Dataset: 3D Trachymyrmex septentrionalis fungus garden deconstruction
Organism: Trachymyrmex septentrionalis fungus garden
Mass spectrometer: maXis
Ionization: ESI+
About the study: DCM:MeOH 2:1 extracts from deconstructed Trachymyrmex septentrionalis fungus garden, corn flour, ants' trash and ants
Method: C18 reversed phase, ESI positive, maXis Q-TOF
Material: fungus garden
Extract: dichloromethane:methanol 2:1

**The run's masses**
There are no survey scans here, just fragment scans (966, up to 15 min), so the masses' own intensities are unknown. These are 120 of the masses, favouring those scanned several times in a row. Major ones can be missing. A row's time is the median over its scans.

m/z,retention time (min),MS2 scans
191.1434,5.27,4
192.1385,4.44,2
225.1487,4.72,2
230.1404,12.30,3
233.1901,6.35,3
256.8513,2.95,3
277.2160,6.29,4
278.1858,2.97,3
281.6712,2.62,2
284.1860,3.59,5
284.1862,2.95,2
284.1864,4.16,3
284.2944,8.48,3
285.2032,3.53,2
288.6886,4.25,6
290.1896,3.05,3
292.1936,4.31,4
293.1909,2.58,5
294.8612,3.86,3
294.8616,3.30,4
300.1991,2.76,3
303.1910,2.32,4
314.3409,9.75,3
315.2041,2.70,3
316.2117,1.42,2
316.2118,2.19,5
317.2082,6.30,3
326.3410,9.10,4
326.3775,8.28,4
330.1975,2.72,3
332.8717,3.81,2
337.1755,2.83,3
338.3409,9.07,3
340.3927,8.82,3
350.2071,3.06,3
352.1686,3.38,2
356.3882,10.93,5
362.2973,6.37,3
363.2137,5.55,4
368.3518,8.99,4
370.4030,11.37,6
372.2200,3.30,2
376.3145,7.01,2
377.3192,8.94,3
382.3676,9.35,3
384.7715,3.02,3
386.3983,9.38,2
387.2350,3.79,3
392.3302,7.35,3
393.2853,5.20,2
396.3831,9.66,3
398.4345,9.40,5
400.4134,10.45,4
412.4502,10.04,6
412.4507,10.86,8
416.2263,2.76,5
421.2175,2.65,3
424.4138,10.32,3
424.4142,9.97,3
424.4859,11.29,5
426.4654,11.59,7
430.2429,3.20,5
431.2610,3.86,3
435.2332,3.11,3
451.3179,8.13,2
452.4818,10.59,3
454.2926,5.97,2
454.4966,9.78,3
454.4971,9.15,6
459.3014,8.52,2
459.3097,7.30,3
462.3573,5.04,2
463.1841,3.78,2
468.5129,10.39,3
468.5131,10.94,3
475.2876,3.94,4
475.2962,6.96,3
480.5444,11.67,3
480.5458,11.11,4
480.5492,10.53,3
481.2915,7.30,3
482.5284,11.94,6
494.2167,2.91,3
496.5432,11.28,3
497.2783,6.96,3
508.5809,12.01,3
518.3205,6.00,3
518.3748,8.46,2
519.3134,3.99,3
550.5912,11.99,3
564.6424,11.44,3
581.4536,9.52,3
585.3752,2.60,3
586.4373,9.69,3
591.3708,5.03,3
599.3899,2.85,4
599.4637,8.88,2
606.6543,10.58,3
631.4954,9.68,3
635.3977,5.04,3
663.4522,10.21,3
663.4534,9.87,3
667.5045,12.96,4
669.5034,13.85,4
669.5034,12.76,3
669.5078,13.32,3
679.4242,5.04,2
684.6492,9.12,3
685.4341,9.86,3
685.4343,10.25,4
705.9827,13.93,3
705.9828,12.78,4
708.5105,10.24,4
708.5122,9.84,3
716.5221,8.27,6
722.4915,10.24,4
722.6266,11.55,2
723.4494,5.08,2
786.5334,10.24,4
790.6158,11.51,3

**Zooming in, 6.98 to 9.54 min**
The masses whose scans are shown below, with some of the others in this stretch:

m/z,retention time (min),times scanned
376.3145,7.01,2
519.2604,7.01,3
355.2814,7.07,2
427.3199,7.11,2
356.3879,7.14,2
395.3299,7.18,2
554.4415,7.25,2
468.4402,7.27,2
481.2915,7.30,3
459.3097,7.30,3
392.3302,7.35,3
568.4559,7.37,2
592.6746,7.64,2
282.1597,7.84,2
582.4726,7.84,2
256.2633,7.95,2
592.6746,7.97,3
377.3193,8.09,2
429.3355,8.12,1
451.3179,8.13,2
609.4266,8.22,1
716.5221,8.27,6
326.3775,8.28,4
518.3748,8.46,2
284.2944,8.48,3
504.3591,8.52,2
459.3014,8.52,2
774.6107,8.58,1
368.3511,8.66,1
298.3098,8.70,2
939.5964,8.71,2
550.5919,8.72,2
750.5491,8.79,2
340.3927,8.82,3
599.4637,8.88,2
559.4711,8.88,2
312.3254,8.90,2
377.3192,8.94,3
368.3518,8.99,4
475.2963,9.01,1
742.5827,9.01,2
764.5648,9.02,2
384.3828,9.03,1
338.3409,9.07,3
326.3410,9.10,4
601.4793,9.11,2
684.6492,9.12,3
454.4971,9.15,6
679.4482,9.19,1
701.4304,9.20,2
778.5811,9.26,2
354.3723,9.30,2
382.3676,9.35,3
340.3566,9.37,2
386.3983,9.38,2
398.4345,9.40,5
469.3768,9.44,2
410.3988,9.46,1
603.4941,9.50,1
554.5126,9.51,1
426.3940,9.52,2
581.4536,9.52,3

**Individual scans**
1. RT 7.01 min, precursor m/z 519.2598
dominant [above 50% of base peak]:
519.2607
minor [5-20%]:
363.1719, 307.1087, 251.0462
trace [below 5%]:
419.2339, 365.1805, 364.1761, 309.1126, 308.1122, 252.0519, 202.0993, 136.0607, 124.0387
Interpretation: Best ion formula, uncertain: C24H40N4NaO5S+. Another ion of the same compound would help confirm this. Estimated probability 0.67.
Peak assignments: 136.0607: C4H10NO4+; 519.2607: C24H40N4NaO5S+ precursor

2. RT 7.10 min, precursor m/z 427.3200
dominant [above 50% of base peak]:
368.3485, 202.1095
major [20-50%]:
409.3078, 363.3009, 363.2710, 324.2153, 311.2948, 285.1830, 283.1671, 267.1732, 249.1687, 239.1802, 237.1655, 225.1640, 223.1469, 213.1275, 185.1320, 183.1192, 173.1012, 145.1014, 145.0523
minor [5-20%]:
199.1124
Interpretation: Best ion formula, uncertain: C28H43O3+.

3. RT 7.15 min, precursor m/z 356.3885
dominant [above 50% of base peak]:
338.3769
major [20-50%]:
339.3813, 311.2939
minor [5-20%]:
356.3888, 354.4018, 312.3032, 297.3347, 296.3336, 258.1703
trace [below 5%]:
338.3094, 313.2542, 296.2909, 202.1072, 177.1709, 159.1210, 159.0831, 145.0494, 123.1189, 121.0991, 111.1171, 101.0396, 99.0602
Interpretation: Likely formula C23H49NO ([M+H]+, ion C23H50NO+).

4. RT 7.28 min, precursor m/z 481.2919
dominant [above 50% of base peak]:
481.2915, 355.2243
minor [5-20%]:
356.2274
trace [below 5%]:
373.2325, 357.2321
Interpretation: Likely formula C28H42O5 ([M+Na]+, ion C28H42NaO5+). Estimated probability 0.84.
Peak assignments: 355.2243: C21H32NaO3+; 481.2915: C28H42NaO5+ precursor

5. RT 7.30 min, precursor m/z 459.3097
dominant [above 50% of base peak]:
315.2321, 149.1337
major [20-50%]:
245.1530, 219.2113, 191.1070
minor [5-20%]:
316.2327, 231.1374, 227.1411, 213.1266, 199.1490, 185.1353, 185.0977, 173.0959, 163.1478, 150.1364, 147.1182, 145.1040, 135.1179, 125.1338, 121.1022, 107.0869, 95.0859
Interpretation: Comes out with scan 4, and together they fit one molecule, C28H42O5, as [M+Na]+ there and [M+H]+ here. The ion is then C28H43O5+.
Ranked candidates for C28H42O5 [M+H]+: Chaxine B, CC(C)C(C)C=CC(C)C1CCC2C(=CC(=O)OC3(C)CCC(O)CC3=O)C(=O)CCC21C: 0.19; not listed: 0.81
Peak assignments: 95.0859: C7H11+; 107.0869: C8H11+; 121.1022: C9H13+; 125.1338: C9H17+; 135.1179: C10H15+; 147.1182: C11H15+; 149.1337: C11H17+; 163.1478: C12H19+; 173.0959: C12H13O+; 185.0977: C13H13O+; 191.1070: C12H15O2+; 199.1490: C15H19+; 219.2113: C16H27+; 231.1374: C15H19O2+; 245.1530: C16H21O2+; 315.2321: C21H31O2+

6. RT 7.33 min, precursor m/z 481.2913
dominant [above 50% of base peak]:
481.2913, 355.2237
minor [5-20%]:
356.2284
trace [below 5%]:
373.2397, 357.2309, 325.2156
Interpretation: Likely formula C28H42O5 ([M+Na]+, ion C28H42NaO5+). Estimated probability 0.77. Class: Prenol lipids. A better scan would help confirm this.
Ranked candidates for C28H42O5 [M+Na]+: Chaxine B, CC(C)C(C)C=CC(C)C1CCC2C(=CC(=O)OC3(C)CCC(O)CC3=O)C(=O)CCC21C: 0.29; CC(C)C(C)C=CC(C)C1CCC2C(=CC(=O)OC3CCC(C)(O)C(=O)C3)C(=O)CCC21C: 0.04; not listed: 0.67
Peak assignments: 355.2237: C21H32NaO3+; 373.2397: C23H33O4+; 481.2913: C28H42NaO5+ precursor

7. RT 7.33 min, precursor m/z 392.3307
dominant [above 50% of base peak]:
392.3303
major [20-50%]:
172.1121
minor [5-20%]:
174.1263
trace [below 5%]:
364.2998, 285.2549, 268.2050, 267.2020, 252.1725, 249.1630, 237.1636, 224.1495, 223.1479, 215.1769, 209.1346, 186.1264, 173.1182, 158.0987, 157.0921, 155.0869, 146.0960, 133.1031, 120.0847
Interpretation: Formula candidates: C28H42N+ 0.60. Under C28H42N+: assigned product ions: 364.2998 C26H38N+, 249.1630 C19H21+, 237.1636 C18H21+, 223.1479 C17H19+, 209.1346 C16H17+, 172.1121 C12H14N+, 155.0869 C12H11+, 146.0960 C10H12N+. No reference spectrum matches.

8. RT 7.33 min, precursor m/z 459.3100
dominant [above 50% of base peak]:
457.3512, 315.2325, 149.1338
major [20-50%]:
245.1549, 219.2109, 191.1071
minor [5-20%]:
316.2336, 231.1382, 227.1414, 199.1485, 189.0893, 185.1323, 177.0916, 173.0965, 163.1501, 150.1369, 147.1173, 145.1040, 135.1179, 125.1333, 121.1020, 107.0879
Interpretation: Appears at about the same time as scan 4, and the two masses fit one molecule, C28H42O5, as [M+Na]+ there and [M+H]+ here. So this ion is probably C28H43O5+.
Ranked candidates for C28H42O5 [M+H]+: Chaxine B, CC(C)C(C)C=CC(C)C1CCC2C(=CC(=O)OC3(C)CCC(O)CC3=O)C(=O)CCC21C: 0.15; not listed: 0.85
Peak assignments: 121.1020: C9H13+; 125.1333: C9H17+; 135.1179: C10H15+; 147.1173: C11H15+; 149.1338: C11H17+; 173.0965: C12H13O+; 177.0916: C11H13O2+; 185.1323: C14H17+; 191.1071: C12H15O2+; 199.1485: C15H19+; 219.2109: C16H27+; 231.1382: C15H19O2+; 245.1549: C16H21O2+; 315.2325: C21H31O2+

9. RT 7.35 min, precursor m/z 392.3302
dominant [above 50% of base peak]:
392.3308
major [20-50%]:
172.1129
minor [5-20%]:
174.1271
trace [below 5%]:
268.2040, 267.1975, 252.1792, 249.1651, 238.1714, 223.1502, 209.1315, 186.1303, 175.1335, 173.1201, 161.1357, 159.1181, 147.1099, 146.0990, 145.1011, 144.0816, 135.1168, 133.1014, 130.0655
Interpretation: Fragments with one fitting formula: 172.1129 C12H14N+, 159.1181 C12H15+, 144.0816 C10H10N+, 135.1168 C10H15+. Formula: undetermined. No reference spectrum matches.

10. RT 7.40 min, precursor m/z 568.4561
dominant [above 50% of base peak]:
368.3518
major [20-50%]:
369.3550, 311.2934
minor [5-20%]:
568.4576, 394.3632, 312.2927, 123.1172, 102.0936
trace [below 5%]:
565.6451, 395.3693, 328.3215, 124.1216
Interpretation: Likely formula C33H61NO6 ([M+H]+, ion C33H62NO6+). A better scan would help confirm this. Estimated probability 0.79.
Ranked candidates for C33H61NO6 [M+H]+: CCCCCCCCCCCCCCCCCC(=O)OCCN1C(C)(C)CC(OC(=O)CCC(=O)O)CC1(C)C (in silico): 0.15; not listed: 0.85
Peak assignments: 123.1172: C9H15+; 312.2927: C19H38NO2+; 368.3518: C23H46NO2+; 568.4576: C33H62NO6+ precursor

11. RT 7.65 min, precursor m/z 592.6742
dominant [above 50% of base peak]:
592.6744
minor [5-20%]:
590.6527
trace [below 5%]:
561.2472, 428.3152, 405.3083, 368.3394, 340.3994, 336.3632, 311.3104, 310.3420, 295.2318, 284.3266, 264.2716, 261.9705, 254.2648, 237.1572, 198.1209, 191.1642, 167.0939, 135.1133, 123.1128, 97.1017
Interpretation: Composition C41H86N+; not identified further. A better scan would help confirm this.

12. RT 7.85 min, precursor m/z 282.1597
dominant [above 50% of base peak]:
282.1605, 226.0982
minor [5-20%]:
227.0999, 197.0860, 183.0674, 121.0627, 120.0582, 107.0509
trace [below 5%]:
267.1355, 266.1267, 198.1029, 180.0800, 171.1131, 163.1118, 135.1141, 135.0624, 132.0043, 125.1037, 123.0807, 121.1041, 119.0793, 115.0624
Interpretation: Likely formula C17H19N3O ([M+H]+, ion C17H20N3O+). A better scan would help confirm this. Estimated probability 0.89.
Peak assignments: 120.0582: C8H8O+•; 183.0674: C12H9NO+•; 198.1029: C12H12N3+ loss of C5H8O; 226.0982: C13H12N3O+ loss of C4H8; 282.1605: C17H20N3O+ precursor

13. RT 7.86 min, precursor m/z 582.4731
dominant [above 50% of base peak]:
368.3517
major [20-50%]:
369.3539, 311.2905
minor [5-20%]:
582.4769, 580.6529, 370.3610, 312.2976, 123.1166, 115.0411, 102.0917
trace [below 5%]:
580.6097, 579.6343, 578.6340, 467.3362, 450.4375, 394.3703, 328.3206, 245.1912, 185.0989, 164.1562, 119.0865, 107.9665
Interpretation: Best ion formula, uncertain: C34H64NO6+. A better scan would help confirm this. Estimated probability 0.81.
Peak assignments: 102.0917: C5H12NO+; 123.1166: C9H15+; 328.3206: C20H42NO2+; 368.3517: C23H46NO2+; 394.3703: C25H48NO2+; 582.4769: C34H64NO6+ precursor

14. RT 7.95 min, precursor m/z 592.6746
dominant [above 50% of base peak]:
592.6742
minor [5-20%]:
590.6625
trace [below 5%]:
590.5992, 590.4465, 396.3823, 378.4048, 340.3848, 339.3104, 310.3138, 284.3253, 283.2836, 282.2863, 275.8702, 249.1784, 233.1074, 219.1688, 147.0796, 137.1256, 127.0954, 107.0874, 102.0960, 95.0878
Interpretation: Best ion formula, uncertain: C41H86N+.

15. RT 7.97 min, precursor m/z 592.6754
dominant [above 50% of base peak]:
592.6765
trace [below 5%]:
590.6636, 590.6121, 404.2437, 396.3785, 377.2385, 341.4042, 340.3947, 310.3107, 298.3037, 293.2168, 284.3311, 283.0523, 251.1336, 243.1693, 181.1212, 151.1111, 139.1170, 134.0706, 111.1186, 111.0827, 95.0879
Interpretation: Best ion formula, uncertain: C41H86N+.

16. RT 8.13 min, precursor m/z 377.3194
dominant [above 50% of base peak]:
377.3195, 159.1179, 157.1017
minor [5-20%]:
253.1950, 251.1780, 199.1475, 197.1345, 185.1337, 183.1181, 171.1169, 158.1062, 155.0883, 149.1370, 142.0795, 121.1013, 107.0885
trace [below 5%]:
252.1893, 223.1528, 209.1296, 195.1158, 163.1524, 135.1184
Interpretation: Best ion formula, uncertain: C28H41+. Estimated probability 0.75.
Peak assignments: 121.1013: C9H13+; 157.1017: C12H13+; 159.1179: C12H15+; 171.1169: C13H15+; 183.1181: C14H15+; 185.1337: C14H17+; 197.1345: C15H17+; 199.1475: C15H19+; 253.1950: C19H25+; 377.3195: C28H41+ precursor

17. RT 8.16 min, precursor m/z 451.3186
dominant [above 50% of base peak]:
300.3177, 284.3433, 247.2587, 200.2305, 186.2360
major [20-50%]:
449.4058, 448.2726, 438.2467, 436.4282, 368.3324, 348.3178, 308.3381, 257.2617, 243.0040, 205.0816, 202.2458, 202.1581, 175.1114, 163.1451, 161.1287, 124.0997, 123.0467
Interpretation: Composition C28H44NaO3+; not identified further. Another ion of the same compound would help confirm this. Some main peaks are unassigned, so the spectrum may be mixed.

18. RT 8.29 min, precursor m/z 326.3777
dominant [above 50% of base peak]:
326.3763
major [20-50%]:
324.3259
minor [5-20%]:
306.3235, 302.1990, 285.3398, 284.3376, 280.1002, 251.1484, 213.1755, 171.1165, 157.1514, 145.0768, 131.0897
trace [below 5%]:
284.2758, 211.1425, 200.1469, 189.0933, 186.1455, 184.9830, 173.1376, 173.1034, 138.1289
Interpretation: Formula: undetermined. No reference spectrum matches.

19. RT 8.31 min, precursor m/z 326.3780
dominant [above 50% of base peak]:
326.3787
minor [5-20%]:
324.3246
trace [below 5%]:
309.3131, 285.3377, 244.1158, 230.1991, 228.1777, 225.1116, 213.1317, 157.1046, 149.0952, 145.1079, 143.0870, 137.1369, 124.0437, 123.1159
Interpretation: Best ion formula, uncertain: C22H48N+.

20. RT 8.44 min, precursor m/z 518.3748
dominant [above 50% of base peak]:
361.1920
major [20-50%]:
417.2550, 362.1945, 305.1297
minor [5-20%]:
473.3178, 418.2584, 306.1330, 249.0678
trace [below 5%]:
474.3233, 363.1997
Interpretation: Precursor loses C2H7N to 473.3178. Formula candidates: C31H53NO3P+ 0.09. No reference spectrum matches.

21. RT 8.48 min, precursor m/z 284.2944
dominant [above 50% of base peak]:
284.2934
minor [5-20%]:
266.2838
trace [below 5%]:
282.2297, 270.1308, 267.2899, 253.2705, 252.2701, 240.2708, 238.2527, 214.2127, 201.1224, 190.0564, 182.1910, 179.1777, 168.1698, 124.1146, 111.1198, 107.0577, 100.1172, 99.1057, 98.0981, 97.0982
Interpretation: Precursor loses H2O to 266.2838, C2H6O to 238.2527. Formula candidates: C18H38NO+ 0.92. Top candidate: [M+H]+ of C18H37NO. Under C18H38NO+: fragments: 266.2838 C18H36N+, 252.2701 C17H34N+, 240.2708 C16H34N+, 238.2527 C16H32N+, 182.1910 C12H24N+. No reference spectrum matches.

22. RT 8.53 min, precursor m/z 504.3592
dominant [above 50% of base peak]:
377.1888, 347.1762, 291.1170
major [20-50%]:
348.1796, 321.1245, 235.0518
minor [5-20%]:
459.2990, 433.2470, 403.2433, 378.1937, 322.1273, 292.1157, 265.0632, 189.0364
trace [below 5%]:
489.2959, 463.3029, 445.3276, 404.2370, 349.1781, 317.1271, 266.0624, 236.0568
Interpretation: [M+NH4]+ of C30H47O3P; best candidate, uncertain: bis(2,4-ditert-butylphenyl) ethyl phosphite, CCOP(Oc1ccc(C(C)(C)C)cc1C(C)(C)C)Oc1ccc(C(C)(C)C)cc1C(C)(C)C. Estimated probability 0.62.
Ranked candidates for C30H47O3P [M+NH4]+: bis(2,4-ditert-butylphenyl) ethyl phosphite, CCOP(Oc1ccc(C(C)(C)C)cc1C(C)(C)C)Oc1ccc(C(C)(C)C)cc1C(C)(C)C: 0.62; not listed: 0.38
Peak assignments: 235.0518: C12H12O3P+; 291.1170: C16H20O3P+; 347.1762: C20H28O3P+; 403.2433: C24H36O3P+; 404.2370: C23H35NO3P+

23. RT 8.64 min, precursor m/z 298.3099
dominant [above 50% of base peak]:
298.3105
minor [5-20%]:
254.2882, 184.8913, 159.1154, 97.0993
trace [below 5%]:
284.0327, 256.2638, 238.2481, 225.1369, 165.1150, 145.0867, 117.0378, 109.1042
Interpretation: Likely formula C19H39NO ([M+H]+, ion C19H40NO+).

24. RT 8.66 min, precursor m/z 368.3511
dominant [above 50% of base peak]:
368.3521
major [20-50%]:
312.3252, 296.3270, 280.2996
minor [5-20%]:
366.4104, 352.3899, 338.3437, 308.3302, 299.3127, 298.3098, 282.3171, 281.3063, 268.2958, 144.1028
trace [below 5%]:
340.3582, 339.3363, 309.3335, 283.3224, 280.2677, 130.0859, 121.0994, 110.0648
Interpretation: Best ion formula, uncertain: C23H46NO2+. A better scan would help confirm this. Estimated probability 0.84.
Peak assignments: 130.0859: C6H12NO2+; 144.1028: C7H14NO2+; 280.2996: C19H38N+ loss of C4H8O2; 282.3171: C19H40N+ loss of C4H6O2; 298.3098: C19H40NO+ loss of C4H6O; 308.3302: C21H42N+ loss of C2H4O2; 312.3252: C20H42NO+ loss of C3H4O; 338.3437: C22H44NO+ loss of CH2O; 340.3582: C22H46NO+ loss of CO; 368.3521: C23H46NO2+ precursor

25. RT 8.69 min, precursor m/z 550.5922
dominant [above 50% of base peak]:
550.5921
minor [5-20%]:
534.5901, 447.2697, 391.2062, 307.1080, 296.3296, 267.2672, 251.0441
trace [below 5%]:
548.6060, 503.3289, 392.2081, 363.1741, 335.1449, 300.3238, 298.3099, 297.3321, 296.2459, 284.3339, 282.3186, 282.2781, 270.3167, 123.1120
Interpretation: Best ion formula, uncertain: C37H76NO+. A better scan would help confirm this.

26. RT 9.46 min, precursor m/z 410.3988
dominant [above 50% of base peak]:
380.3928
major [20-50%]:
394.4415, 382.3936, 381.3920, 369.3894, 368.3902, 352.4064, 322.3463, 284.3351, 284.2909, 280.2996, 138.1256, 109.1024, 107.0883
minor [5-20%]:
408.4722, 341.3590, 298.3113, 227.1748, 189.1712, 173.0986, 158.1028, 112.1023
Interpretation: Best ion formula, uncertain: C26H52NO2+.

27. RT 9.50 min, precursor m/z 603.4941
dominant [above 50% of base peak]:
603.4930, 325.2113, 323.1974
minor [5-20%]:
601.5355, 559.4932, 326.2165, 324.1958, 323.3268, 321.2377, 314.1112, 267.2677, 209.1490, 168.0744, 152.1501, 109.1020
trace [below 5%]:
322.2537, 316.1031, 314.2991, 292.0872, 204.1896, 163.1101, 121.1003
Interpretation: Fragments with one fitting formula: 109.1020 C8H13+. Formula candidates: C33H67N2O7+ 0.09. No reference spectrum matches.

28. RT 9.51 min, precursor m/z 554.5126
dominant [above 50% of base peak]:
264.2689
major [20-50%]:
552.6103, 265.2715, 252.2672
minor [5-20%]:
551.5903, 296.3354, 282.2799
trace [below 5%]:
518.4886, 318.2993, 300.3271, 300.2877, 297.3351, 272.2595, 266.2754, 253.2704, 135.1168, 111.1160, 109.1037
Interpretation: Formula candidates: C34H68NO4+ 0.22. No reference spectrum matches.

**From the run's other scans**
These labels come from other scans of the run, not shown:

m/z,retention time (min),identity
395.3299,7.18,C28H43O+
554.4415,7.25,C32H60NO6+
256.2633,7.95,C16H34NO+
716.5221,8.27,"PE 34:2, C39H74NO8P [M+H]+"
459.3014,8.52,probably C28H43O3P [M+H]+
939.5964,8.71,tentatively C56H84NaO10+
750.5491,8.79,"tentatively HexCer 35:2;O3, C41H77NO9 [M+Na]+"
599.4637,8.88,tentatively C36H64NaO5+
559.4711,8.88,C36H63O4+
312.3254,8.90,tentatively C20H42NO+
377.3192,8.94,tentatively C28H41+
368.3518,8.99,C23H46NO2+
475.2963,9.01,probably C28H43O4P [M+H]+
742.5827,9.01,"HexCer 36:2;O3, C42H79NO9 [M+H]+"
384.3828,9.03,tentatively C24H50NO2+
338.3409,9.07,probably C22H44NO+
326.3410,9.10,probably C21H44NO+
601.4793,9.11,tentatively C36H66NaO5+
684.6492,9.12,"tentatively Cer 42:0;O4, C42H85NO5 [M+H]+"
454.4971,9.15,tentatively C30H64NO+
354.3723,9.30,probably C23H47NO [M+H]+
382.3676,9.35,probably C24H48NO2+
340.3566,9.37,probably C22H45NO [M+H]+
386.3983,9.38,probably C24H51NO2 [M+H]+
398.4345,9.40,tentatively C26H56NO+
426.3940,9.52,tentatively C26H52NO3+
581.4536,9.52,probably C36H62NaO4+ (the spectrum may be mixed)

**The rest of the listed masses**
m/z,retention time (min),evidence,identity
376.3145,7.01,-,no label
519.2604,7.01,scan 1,tentatively C24H40N4NaO5S+
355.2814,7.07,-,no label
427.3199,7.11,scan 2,tentatively C28H43O3+
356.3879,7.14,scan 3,probably C23H49NO [M+H]+
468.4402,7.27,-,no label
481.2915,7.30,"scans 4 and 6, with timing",probably [M+Na]+ of the molecule that gives 459.3097 (C28H42O5)
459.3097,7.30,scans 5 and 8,probably C28H42O5 [M+H]+
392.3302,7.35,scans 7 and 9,no label
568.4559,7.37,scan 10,probably C33H61NO6 [M+H]+
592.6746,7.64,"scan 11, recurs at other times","probably C41H86N+ (perhaps background, or a peak's tail)"
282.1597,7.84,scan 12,probably C17H19N3O [M+H]+
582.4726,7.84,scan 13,tentatively C34H64NO6+
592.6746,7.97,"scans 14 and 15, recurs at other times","tentatively C41H86N+ (perhaps background, or a peak's tail)"
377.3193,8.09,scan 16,tentatively C28H41+
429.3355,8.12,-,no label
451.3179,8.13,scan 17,probably C28H44NaO3+ (the spectrum may be mixed)
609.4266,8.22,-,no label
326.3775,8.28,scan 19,tentatively C22H48N+
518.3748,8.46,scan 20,no label
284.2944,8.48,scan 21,no label
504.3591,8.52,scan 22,"tentatively bis(2,4-ditert-butylphenyl) ethyl phosphite, C30H47O3P [M+NH4]+, usually a lab contaminant"
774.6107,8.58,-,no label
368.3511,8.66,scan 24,tentatively C23H46NO2+
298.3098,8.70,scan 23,probably C19H39NO [M+H]+
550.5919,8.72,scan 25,tentatively C37H76NO+
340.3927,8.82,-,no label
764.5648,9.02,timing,probably [M+Na]+ of the molecule that gives 742.5827 (HexCer 36:2;O3)
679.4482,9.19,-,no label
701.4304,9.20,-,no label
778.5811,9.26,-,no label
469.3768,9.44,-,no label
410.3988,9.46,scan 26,tentatively C26H52NO2+
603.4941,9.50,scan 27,no label
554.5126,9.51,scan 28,no label

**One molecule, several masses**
- At 7.30 min, 2 masses probably come from one molecule, C28H42O5: 459.3097 [M+H]+ and 481.2915 [M+Na]+.
- At 9.01 min, 2 masses probably come from one molecule, HexCer 36:2;O3 (C42H79NO9): 742.5827 [M+H]+ and 764.5648 [M+Na]+.